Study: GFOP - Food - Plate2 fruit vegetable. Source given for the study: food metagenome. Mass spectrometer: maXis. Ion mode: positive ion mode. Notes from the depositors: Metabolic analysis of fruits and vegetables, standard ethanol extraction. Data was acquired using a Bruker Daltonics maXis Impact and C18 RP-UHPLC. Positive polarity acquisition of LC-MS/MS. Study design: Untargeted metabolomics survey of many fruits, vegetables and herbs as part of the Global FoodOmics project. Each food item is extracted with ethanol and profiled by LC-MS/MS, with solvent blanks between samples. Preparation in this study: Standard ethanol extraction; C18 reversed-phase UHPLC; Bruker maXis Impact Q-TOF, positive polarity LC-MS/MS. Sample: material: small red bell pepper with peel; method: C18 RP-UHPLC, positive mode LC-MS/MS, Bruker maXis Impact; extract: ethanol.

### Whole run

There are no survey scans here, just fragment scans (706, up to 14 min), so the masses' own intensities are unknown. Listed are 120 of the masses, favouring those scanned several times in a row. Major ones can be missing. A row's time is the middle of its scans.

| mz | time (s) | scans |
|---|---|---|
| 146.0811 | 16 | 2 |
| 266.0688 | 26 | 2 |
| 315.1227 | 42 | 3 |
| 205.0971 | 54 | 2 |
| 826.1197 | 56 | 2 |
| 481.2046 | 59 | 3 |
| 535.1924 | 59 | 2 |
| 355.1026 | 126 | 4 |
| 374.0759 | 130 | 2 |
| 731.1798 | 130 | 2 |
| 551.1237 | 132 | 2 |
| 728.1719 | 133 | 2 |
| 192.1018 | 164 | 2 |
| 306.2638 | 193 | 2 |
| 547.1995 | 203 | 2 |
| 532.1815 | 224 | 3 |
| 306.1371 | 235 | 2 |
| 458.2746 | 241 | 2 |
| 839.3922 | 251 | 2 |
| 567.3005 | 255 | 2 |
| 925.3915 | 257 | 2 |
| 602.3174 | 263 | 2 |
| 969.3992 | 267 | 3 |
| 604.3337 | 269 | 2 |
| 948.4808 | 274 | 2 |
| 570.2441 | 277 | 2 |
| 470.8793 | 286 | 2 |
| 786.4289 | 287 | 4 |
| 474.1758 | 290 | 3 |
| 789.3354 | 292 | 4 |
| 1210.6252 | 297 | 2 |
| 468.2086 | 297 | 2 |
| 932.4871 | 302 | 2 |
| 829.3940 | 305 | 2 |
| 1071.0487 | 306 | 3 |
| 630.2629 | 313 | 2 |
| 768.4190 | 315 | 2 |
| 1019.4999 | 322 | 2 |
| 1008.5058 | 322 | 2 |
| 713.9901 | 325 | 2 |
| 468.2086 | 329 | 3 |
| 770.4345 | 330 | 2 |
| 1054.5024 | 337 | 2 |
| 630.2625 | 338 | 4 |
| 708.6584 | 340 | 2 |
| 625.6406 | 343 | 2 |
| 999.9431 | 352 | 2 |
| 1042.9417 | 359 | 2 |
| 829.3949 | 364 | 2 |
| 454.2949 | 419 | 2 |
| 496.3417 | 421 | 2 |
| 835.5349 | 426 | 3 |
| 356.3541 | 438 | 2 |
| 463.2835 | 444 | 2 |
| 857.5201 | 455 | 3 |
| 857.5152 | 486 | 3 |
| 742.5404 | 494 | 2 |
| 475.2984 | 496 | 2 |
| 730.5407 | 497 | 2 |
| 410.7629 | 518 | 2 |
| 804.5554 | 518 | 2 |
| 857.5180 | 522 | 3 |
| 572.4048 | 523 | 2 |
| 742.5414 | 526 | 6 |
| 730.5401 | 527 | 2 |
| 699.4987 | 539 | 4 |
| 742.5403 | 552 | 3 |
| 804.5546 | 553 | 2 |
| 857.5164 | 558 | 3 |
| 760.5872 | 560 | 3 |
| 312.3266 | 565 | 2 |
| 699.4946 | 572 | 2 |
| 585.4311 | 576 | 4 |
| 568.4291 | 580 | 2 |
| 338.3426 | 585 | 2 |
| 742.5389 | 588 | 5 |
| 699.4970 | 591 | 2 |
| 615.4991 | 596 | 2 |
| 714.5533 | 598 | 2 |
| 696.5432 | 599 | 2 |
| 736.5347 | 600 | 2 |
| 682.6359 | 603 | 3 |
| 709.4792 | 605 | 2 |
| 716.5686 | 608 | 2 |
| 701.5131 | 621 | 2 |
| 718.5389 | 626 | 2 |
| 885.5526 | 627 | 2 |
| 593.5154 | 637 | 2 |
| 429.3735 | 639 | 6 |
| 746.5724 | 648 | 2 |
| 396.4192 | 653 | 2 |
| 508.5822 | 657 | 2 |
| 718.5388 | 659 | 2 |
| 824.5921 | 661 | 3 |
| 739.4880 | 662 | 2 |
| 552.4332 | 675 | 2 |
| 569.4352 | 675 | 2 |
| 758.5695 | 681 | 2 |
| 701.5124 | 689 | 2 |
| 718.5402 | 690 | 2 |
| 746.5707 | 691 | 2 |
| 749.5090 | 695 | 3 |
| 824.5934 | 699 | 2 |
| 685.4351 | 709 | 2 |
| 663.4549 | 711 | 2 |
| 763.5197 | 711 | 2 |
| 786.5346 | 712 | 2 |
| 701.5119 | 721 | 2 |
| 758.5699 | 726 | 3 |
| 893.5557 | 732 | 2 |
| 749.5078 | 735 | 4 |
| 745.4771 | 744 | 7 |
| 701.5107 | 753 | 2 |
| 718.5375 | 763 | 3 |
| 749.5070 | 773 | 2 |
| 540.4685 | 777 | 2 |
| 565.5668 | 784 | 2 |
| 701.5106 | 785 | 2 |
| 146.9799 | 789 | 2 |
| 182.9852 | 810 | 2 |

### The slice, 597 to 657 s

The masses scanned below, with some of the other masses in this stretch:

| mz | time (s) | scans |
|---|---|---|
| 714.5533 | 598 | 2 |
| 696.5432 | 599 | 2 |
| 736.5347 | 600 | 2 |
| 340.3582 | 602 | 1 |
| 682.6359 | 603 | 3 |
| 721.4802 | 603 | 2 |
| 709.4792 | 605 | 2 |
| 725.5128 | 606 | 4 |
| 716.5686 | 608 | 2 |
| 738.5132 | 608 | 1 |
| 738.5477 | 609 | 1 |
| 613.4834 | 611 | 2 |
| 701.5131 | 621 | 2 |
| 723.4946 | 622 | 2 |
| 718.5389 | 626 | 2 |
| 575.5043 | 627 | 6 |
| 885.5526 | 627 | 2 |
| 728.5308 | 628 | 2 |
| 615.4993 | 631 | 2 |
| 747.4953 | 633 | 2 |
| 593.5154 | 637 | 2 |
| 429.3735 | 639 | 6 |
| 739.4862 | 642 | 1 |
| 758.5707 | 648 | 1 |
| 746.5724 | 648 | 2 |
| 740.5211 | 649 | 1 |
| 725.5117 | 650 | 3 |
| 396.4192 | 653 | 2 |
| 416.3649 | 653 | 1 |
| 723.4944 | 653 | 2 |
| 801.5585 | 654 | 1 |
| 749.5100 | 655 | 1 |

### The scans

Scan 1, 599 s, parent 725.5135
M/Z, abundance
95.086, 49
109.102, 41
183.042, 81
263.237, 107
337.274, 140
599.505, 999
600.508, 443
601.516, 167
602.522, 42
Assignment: Likely formula C41H73O8P ([M+H]+, ion C41H74O8P+). Estimated probability 0.98.
Peaks: 95.086 = C7H11+; 109.102 = C8H13+; 183.042 = C5H12O5P+; 263.237 = C18H31O+; 337.274 = C21H37O3+; 599.505 = C39H67O4+

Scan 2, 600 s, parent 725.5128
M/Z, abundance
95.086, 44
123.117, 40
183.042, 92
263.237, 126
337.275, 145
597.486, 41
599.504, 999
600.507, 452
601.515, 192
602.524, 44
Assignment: Likely formula C41H73O8P ([M+H]+, ion C41H74O8P+). Estimated probability 0.98.
Peaks: 95.086 = C7H11+; 123.117 = C9H15+; 183.042 = C5H12O5P+; 263.237 = C18H31O+; 337.275 = C21H37O3+; 599.504 = C39H67O4+

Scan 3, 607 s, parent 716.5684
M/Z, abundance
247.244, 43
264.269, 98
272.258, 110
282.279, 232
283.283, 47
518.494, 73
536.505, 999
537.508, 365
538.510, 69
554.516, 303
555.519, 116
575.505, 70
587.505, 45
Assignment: Likely formula C40H77NO9 ([M+H]+, ion C40H78NO9+). Estimated probability 0.99. Likely class: Sphingolipids.
Peaks: 247.244 = C18H31+; 264.269 = C18H34N+; 272.258 = C16H34NO2+; 282.279 = C18H36NO+; 518.494 = C34H64NO2+; 536.505 = C34H66NO3+; 554.516 = C34H68NO4+; 575.505 = C37H67O4+; 587.505 = C38H67O4+

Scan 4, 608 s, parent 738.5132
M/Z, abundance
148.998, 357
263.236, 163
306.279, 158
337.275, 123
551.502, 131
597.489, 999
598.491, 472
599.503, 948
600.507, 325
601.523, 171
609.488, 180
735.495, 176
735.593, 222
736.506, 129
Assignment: The ion is C41H73NO8P+. Estimated probability 0.96. Likely class: Glycerophospholipids.
Peaks: 263.236 = C18H31O+; 306.279 = C20H36NO+; 337.275 = C21H37O3+; 551.502 = C35H67O4+; 597.489 = C39H65O4+; 599.503 = C39H67O4+; 601.523 = C39H69O4+

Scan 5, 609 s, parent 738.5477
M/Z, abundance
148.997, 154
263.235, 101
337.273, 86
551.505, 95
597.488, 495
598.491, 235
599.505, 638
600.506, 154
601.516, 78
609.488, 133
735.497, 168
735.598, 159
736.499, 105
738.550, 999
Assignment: Elutes with scan 3, and the two masses fit one molecule, C40H77NO9, as [M+H]+ there and [M+Na]+ here. [M+Na]+ of HexCer 34:1;O3, C40H77NO9. Another ion of the same compound would help confirm this. Estimated probability 0.90.
Peaks: 263.235 = C16H32NaO+; 738.550 = C40H77NNaO9+ (precursor)

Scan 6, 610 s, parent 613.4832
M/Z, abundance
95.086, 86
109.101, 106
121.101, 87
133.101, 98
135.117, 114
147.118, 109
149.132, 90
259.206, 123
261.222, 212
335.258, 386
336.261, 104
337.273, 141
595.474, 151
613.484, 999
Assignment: The ion is C39H65O5+. Estimated probability 1.00. Likely class: Glycerolipids.
Peaks: 95.086 = C7H11+; 109.101 = C8H13+; 121.101 = C9H13+; 133.101 = C10H13+; 135.117 = C10H15+; 147.118 = C11H15+; 149.132 = C11H17+; 259.206 = C18H27O+; 261.222 = C18H29O+; 335.258 = C21H35O3+; 337.273 = C21H37O3+; 595.474 = C39H63O4+ loss of H2O; 613.484 = C39H65O5+ (precursor)

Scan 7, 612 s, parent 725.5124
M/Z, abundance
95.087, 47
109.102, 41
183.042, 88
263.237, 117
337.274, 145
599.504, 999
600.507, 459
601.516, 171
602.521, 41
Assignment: Likely formula C41H73O8P ([M+H]+, ion C41H74O8P+). Estimated probability 0.98.
Peaks: 95.087 = C7H11+; 109.102 = C8H13+; 183.042 = C5H12O5P+; 263.237 = C18H31O+; 337.274 = C21H37O3+; 599.504 = C39H67O4+

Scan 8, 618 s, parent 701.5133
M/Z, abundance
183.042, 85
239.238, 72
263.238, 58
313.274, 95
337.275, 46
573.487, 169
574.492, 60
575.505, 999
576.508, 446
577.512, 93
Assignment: [M+H]+ of C39H73O8P; a weak lead is 1-palmitoyl-2-linoleoyl-glycero-3-phosphoethanol, CCCCCC=CCC=CCCCCCCCC(=O)OC(COC(=O)CCCCCCCCCCCCCCC)COP(=O)(O)OCC or something close to it. Estimated probability 0.56. Likely class: Glycerophospholipids.
Peaks: 183.042 = C5H12O5P+; 239.238 = C16H31O+; 263.238 = C18H31O+; 313.274 = C19H37O3+; 337.275 = C21H37O3+; 573.487 = C37H65O4+; 575.505 = C37H67O4+

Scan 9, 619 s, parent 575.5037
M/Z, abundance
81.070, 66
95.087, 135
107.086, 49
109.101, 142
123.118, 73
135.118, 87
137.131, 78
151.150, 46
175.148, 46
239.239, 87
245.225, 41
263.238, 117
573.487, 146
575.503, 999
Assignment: Best ion formula, uncertain: C37H67O4+. Estimated probability 0.56.
Peaks: 81.070 = C6H9+; 107.086 = C8H11+; 109.101 = C8H13+; 123.118 = C9H15+; 135.118 = C10H15+; 175.148 = C13H19+; 239.239 = C16H31O+; 245.225 = C18H29+; 263.238 = C18H31O+; 575.503 = C37H67O4+ (precursor)

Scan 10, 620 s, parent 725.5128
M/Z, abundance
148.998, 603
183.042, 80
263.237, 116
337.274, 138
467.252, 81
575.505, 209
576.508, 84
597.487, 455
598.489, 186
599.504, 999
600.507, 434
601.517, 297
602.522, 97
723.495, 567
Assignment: Likely formula C41H73O8P ([M+H]+, ion C41H74O8P+). Estimated probability 0.88. Likely class: Glycerophospholipids.
Peaks: 183.042 = C5H12O5P+; 263.237 = C18H31O+; 337.274 = C21H37O3+; 575.505 = C37H67O4+; 599.504 = C39H67O4+; 601.517 = C39H69O4+

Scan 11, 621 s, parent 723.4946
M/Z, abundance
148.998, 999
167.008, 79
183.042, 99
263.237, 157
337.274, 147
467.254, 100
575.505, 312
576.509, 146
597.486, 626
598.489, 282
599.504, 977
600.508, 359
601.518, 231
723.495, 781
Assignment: Likely formula C41H71O8P ([M+H]+, ion C41H72O8P+). This scan alone may not settle the call. Estimated probability 0.78.
Peaks: 183.042 = C5H12O5P+; 263.237 = C18H31O+; 337.274 = C21H37O3+; 467.254 = C25H40O6P+; 575.505 = C37H67O4+; 599.504 = C39H67O4+; 601.518 = C39H69O4+; 723.495 = C41H72O8P+ (precursor)

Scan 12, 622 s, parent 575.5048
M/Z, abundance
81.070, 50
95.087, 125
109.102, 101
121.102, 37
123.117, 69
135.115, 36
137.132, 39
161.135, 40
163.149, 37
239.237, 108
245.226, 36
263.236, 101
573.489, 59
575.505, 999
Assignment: The ion is C37H67O4+. Estimated probability 0.99. Likely class: Glycerolipids.
Peaks: 81.070 = C6H9+; 109.102 = C8H13+; 121.102 = C9H13+; 123.117 = C9H15+; 137.132 = C10H17+; 163.149 = C12H19+; 239.237 = C16H31O+; 245.226 = C18H29+; 263.236 = C18H31O+; 575.505 = C37H67O4+ (precursor)

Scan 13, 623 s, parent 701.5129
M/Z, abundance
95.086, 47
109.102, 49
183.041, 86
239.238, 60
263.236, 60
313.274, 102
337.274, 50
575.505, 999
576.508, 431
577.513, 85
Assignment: [M+H]+ of C39H73O8P; a weak lead is 1-palmitoyl-2-linoleoyl-glycero-3-phosphoethanol, CCCCCC=CCC=CCCCCCCCC(=O)OC(COC(=O)CCCCCCCCCCCCCCC)COP(=O)(O)OCC or something close to it. Estimated probability 0.56. Likely class: Glycerophospholipids.
Peaks: 95.086 = C7H11+; 109.102 = C8H13+; 183.041 = C5H12O5P+; 239.238 = C16H31O+; 263.236 = C18H31O+; 313.274 = C19H37O3+; 337.274 = C21H37O3+; 575.505 = C37H67O4+

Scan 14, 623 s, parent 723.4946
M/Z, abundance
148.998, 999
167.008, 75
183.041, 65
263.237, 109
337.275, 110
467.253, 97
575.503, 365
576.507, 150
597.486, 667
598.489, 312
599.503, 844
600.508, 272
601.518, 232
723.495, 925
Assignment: Likely formula C39H73O8P ([M+Na]+, ion C39H73NaO8P+). This scan alone may not settle the call. Estimated probability 0.73.
Peaks: 148.998 = C2H7NaO4P+; 167.008 = C2H9NaO5P+; 337.275 = C21H37O3+; 467.253 = C23H41NaO6P+; 599.503 = C37H68NaO4+; 601.518 = C37H70NaO4+; 723.495 = C39H73NaO8P+ (precursor)
Structure candidates for C39H73O8P [M+Na]+, most likely first: 1-palmitoyl-2-linoleoyl-glycero-3-phosphoethanol, CCCCCC=CCC=CCCCCCCCC(=O)OC(COC(=O)CCCCCCCCCCCCCCC)COP(=O)(O)OCC (0.22); CCCCCC=CCC=CCCCCCCCC(=O)OCC(COP(=O)(O)OCC)OC(=O)CCCCCCCCCCCCCCC (0.07); CCCCCCC=CCC=CCCCCCCCC(=O)OC(COC(=O)CCCCCCCCCCCCCC)COP(=O)(O)OCC (0.04); CCCCCC=CCC=CCCCCCCCC(=O)OC(COC(=O)C(C)CCCCCCCCCCCCC)COP(=O)(O)OCC (0.04); something else (0.63)

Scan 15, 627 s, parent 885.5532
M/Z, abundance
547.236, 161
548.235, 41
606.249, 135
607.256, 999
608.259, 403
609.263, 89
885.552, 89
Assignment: Likely formula C55H72N4O6 ([M+H]+, ion C55H73N4O6+). Estimated probability 0.89. Likely class: Tetrapyrroles and derivatives.
Peaks: 547.236 = C33H31N4O4+; 606.249 = C35H34N4O6+•; 607.256 = C35H35N4O6+; 885.552 = C55H73N4O6+ (precursor)

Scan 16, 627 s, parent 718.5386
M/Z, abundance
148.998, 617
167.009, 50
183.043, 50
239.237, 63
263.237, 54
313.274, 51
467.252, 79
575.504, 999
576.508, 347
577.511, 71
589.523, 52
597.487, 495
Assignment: [M+NH4]+ of C39H73O8P: 1-palmitoyl-2-linoleoyl-glycero-3-phosphoethanol, CCCCCC=CCC=CCCCCCCCC(=O)OC(COC(=O)CCCCCCCCCCCCCCC)COP(=O)(O)OCC, or an isomer much like it. Estimated probability 0.93. Likely class: Glycerophospholipids.
Peaks: 183.043 = C5H12O5P+; 239.237 = C16H31O+; 263.237 = C18H31O+; 313.274 = C19H37O3+; 575.504 = C37H67O4+; 589.523 = C38H69O4+; 597.487 = C32H70O7P+
Structure candidates for C39H73O8P [M+NH4]+, most likely first: 1-palmitoyl-2-linoleoyl-glycero-3-phosphoethanol, CCCCCC=CCC=CCCCCCCCC(=O)OC(COC(=O)CCCCCCCCCCCCCCC)COP(=O)(O)OCC (0.48); CCCCCC=CCC=CCCCCCCCC(=O)OCC(COP(=O)(O)OCC)OC(=O)CCCCCCCCCCCCCCC (0.08); something else (0.44)

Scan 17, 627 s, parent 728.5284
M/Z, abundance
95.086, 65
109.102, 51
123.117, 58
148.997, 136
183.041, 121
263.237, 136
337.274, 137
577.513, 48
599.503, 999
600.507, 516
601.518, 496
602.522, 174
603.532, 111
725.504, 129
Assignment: Small ions: 123.117 C9H15+, 109.102 C8H13+, 95.086 C7H11+.

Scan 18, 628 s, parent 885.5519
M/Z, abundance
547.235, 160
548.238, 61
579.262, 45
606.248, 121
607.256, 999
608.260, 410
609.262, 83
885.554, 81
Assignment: Likely formula C55H72N4O6 ([M+H]+, ion C55H73N4O6+). Estimated probability 0.89. Likely class: Tetrapyrroles and derivatives.
Peaks: 547.235 = C33H31N4O4+; 579.262 = C34H35N4O5+; 606.248 = C35H34N4O6+•; 607.256 = C35H35N4O6+; 885.554 = C55H73N4O6+ (precursor)

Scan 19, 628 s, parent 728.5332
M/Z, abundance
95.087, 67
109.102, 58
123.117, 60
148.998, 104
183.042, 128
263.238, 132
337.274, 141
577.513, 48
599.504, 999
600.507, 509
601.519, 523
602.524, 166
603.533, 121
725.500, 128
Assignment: Small ions: 123.117 C9H15+, 109.102 C8H13+.

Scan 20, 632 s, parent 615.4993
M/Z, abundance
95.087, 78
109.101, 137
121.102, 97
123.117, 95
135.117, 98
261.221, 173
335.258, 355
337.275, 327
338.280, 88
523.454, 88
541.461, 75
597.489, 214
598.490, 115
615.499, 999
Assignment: The ion is C39H67O5+. Estimated probability 1.00. Likely class: Glycerolipids.
Peaks: 95.087 = C7H11+; 109.101 = C8H13+; 121.102 = C9H13+; 123.117 = C9H15+; 135.117 = C10H15+; 261.221 = C18H29O+; 335.258 = C21H35O3+; 337.275 = C21H37O3+; 523.454 = C36H59O2+ loss of C3H8O3; 541.461 = C36H61O3+ loss of C3H6O2; 597.489 = C39H65O4+ loss of H2O; 615.499 = C39H67O5+ (precursor)

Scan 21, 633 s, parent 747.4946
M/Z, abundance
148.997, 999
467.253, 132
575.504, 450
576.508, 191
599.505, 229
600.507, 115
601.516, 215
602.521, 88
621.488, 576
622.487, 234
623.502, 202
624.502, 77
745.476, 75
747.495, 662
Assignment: [M+Na]+ of C41H73O8P; a weak lead is CCCCCC=CCC=CCCCCCCCC(=O)OCC(COP(=O)(O)OCC)OC(=O)CCCCCCCC=CCC=CCCCCC or something close to it. Estimated probability 0.50. Likely class: Glycerophospholipids.
Peaks: 148.997 = C2H7NaO4P+; 467.253 = C23H41NaO6P+; 623.502 = C39H68NaO4+; 747.495 = C41H73NaO8P+ (precursor)

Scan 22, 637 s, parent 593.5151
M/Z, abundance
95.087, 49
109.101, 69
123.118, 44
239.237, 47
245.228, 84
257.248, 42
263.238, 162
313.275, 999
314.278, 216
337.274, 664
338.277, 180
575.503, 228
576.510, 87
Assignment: Likely formula C37H68O5 ([M+H]+, ion C37H69O5+). Estimated probability 1.00. Likely class: Glycerolipids.
Peaks: 95.087 = C7H11+; 109.101 = C8H13+; 123.118 = C9H15+; 239.237 = C16H31O+; 245.228 = C18H29+; 257.248 = C16H33O2+; 263.238 = C18H31O+; 313.275 = C19H37O3+; 337.274 = C21H37O3+; 575.503 = C37H67O4+ loss of H2O

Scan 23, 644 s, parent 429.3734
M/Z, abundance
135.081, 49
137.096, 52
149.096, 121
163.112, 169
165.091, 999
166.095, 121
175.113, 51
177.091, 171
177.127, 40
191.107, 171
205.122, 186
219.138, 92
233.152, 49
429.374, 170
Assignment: The ion is C29H49O2+. Estimated probability 0.99. Likely class: Prenol lipids.
Peaks: 135.081 = C9H11O+; 137.096 = C9H13O+; 149.096 = C10H13O+; 163.112 = C11H15O+; 165.091 = C10H13O2+; 175.113 = C12H15O+; 177.091 = C11H13O2+; 177.127 = C12H17O+; 191.107 = C12H15O2+; 205.122 = C13H17O2+; 219.138 = C14H19O2+; 429.374 = C29H49O2+ (precursor)
Structure candidates, most likely first: Cc1c(C)c2c(c(C)c1O)C=CC(C)(CCCC(C)CCCC(C)CCCC(C)C)O2 as [M+H]+ (0.12); Tocopherylquinone, CC1=C(C)C(=O)C(CCC(C)(O)CCCC(C)CCCC(C)CCCC(C)C)=C(C)C1=O as [M+H-H2O]+ (0.09); Cc1c(C)c2c(c(C)c1O)CCC(C)(CCCC(C)CCCC(C)CCCC(C)(C)O)O2 as [M+H-H2O]+ (0.04); 13-hydroxy-alpha-tocopherol, Cc1c(C)c2c(c(C)c1O)CCC(C)(CCCC(C)CCCC(C)CCCC(C)CO)O2 as [M+H-H2O]+ (0.03); something else (0.72)

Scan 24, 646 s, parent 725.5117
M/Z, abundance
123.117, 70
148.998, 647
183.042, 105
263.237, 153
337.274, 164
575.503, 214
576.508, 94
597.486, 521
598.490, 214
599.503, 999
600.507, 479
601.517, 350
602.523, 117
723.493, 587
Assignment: Likely formula C41H73O8P ([M+H]+, ion C41H74O8P+). Estimated probability 0.88. Likely class: Glycerophospholipids.
Peaks: 123.117 = C9H15+; 183.042 = C5H12O5P+; 263.237 = C18H31O+; 337.274 = C21H37O3+; 575.503 = C37H67O4+; 599.503 = C39H67O4+; 601.517 = C39H69O4+

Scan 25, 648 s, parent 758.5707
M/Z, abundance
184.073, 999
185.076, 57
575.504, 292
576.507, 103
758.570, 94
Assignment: Level 3: PC 34:2 | C42H80NO8P | [M+H]+. Only the total of carbons and double bonds is known.
Peaks: 184.073 = C5H15NO4P+; 575.504 = C37H67O4+; 758.570 = C42H81NO8P+ (precursor)

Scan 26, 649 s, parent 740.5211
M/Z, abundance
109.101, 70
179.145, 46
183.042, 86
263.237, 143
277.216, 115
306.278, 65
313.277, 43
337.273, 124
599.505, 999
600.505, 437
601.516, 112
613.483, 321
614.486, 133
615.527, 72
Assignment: [M+H]+ of PE 36:4, C41H74NO8P (rule-based lipid annotation). Sum composition; the individual chains are not resolved.
Peaks: 109.101 = C8H13+; 183.042 = C5H12O5P+; 263.237 = C18H31O+; 277.216 = C18H29O2+; 306.278 = C20H36NO+; 337.273 = C21H37O3+; 599.505 = C39H67O4+; 601.516 = C39H69O4+

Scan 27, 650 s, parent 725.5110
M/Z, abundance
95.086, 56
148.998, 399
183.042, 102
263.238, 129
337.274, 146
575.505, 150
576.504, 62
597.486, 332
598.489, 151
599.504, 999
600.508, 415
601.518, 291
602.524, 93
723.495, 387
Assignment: Likely formula C41H73O8P ([M+H]+, ion C41H74O8P+). Estimated probability 0.88. Likely class: Glycerophospholipids.
Peaks: 95.086 = C7H11+; 183.042 = C5H12O5P+; 263.238 = C18H31O+; 337.274 = C21H37O3+; 575.505 = C37H67O4+; 599.504 = C39H67O4+; 601.518 = C39H69O4+

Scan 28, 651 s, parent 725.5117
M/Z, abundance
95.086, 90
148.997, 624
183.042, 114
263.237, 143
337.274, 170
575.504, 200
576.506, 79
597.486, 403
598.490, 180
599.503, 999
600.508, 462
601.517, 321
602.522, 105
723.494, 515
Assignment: Likely formula C41H73O8P ([M+H]+, ion C41H74O8P+). Estimated probability 0.88. Likely class: Glycerophospholipids.
Peaks: 95.086 = C7H11+; 183.042 = C5H12O5P+; 263.237 = C18H31O+; 337.274 = C21H37O3+; 575.504 = C37H67O4+; 599.503 = C39H67O4+; 601.517 = C39H69O4+

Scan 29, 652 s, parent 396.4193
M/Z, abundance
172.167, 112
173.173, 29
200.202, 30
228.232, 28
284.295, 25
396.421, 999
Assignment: Likely formula C26H53NO ([M+H]+, ion C26H54NO+).

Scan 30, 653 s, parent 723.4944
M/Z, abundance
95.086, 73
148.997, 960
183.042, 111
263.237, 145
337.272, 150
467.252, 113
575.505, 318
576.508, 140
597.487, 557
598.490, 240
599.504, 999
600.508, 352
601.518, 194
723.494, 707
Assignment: Likely formula C41H71O8P ([M+H]+, ion C41H72O8P+). This scan alone may not settle the call. Estimated probability 0.89.
Peaks: 95.086 = C7H11+; 183.042 = C5H12O5P+; 263.237 = C18H31O+; 337.272 = C21H37O3+; 575.505 = C37H67O4+; 599.504 = C39H67O4+; 601.518 = C39H69O4+; 723.494 = C41H72O8P+ (precursor)
Structure candidates for C41H71O8P [M+H]+, most likely first: CCC=CCC=CCC=CCCCCCCCC(=O)OC(COC(=O)CCCCCCCC=CCC=CCCCCC)COP(=O)(O)OCC (0.38); something else (0.62)

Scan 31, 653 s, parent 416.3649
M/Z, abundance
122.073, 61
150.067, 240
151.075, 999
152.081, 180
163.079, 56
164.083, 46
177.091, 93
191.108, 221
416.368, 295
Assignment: Ranked ion formulas (unconfirmed): C26H46N3O+ 0.24.

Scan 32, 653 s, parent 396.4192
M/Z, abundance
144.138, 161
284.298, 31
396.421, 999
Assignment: Likely formula C26H53NO ([M+H]+, ion C26H54NO+). This scan alone may not settle the call. Estimated probability 0.86.
Peaks: 144.138 = C8H18NO+; 396.421 = C26H54NO+ (precursor)
Structure candidates for C26H53NO [M+H]+, most likely first: N-hexadecyldecanamide, CCCCCCCCCCCCCCCCNC(=O)CCCCCCCCC (0.19); N-octyloctadecanamide, CCCCCCCCCCCCCCCCCC(=O)NCCCCCCCC (0.16); 16-methyl-N-octylheptadecanamide, CCCCCCCCNC(=O)CCCCCCCCCCCCCCC(C)C (0.09); something else (0.56)

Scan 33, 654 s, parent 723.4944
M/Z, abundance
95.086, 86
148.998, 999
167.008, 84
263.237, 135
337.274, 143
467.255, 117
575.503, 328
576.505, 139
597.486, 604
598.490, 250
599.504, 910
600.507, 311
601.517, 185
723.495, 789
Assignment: Likely formula C41H71O8P ([M+H]+, ion C41H72O8P+). This scan alone may not settle the call. Estimated probability 0.87.
Peaks: 95.086 = C7H11+; 263.237 = C18H31O+; 337.274 = C21H37O3+; 467.255 = C25H40O6P+; 575.503 = C37H67O4+; 599.504 = C39H67O4+; 601.517 = C39H69O4+; 723.495 = C41H72O8P+ (precursor)
Structure candidates for C41H71O8P [M+H]+, most likely first: CCC=CCC=CCC=CCCCCCCCC(=O)OC(COC(=O)CCCCCCCC=CCC=CCCCCC)COP(=O)(O)OCC (0.38); something else (0.62)

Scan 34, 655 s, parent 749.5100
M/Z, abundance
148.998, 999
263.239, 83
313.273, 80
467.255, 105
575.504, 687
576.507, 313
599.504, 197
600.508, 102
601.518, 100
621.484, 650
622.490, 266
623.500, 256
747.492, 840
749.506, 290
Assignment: Likely formula C41H75O8P ([M+Na]+, ion C41H75NaO8P+). Estimated probability 0.93. Likely class: Glycerophospholipids.
Peaks: 148.998 = C2H7NaO4P+; 263.239 = C18H31O+; 313.273 = C19H37O3+; 749.506 = C41H75NaO8P+ (precursor)

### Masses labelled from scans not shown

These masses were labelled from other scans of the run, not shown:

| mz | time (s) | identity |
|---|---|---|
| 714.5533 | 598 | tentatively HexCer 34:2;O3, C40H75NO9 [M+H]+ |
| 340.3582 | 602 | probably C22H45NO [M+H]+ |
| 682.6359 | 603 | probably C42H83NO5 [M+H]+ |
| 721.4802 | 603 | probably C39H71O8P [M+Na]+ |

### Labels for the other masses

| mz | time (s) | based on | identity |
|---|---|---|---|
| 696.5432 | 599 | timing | probably [M+H-H2O]+ of the molecule that gives 714.5533 (tentatively HexCer 34:2;O3) |
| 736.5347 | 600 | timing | probably [M+Na]+ of the molecule that gives 714.5533 (tentatively HexCer 34:2;O3) |
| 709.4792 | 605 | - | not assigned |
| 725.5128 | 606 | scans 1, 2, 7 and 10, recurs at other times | probably C41H73O8P [M+H]+ (perhaps background, or a peak's tail) |
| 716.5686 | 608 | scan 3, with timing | probably [M+H]+ of the molecule that gives 738.5477 (likely HexCer 34:1;O3) |
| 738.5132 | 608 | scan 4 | C41H73NO8P+ |
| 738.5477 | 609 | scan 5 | likely HexCer 34:1;O3, C40H77NO9 [M+Na]+ |
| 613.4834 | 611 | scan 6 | C39H65O5+ |
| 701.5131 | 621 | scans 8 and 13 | tentatively 1-palmitoyl-2-linoleoyl-glycero-3-phosphoethanol or an isomer, C39H73O8P [M+H]+ |
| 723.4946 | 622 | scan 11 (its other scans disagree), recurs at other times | probably C41H71O8P [M+H]+ (perhaps background, or a peak's tail) |
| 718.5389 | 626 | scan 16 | 1-palmitoyl-2-linoleoyl-glycero-3-phosphoethanol or an isomer, C39H73O8P [M+NH4]+ |
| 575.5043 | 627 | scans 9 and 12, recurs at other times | tentatively C37H67O4+ (perhaps background, or a peak's tail) |
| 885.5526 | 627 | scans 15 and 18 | probably C55H72N4O6 [M+H]+ |
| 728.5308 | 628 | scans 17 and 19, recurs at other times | not assigned (perhaps background, or a peak's tail) |
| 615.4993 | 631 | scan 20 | C39H67O5+ |
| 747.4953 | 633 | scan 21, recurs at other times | tentatively CCCCCC=CCC=CCCCCCCCC(=O)OCC(COP(=O)(O)OCC)OC(=O)CCCCCCCC=CCC=CCCCCC or an isomer, C41H73O8P [M+Na]+ (perhaps background, or a peak's tail) |
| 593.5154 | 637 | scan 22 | probably C37H68O5 [M+H]+ |
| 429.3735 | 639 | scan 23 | C29H49O2+ |
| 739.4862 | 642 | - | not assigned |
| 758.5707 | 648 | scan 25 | PC 34:2, C42H80NO8P [M+H]+ |
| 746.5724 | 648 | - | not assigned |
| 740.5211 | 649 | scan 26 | PE 36:4, C41H74NO8P [M+H]+ |
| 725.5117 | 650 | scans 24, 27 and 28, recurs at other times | probably C41H73O8P [M+H]+ (perhaps background, or a peak's tail) |
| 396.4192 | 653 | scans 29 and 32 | probably C26H53NO [M+H]+ |
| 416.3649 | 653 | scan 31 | not assigned |
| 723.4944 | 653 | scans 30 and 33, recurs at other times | probably C41H71O8P [M+H]+ (perhaps background, or a peak's tail) |
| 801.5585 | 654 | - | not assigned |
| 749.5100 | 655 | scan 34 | probably C41H75O8P [M+Na]+ |

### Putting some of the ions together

- At 598 s, 3 masses probably come from one molecule, tentatively HexCer 34:2;O3 (C40H75NO9): 714.5533 [M+H]+, 736.5347 [M+Na]+ and 696.5432 [M+H-H2O]+.
- At 609 s, 2 masses probably come from one molecule, likely HexCer 34:1;O3 (C40H77NO9): 738.5477 [M+Na]+ and 716.5686 [M+H]+.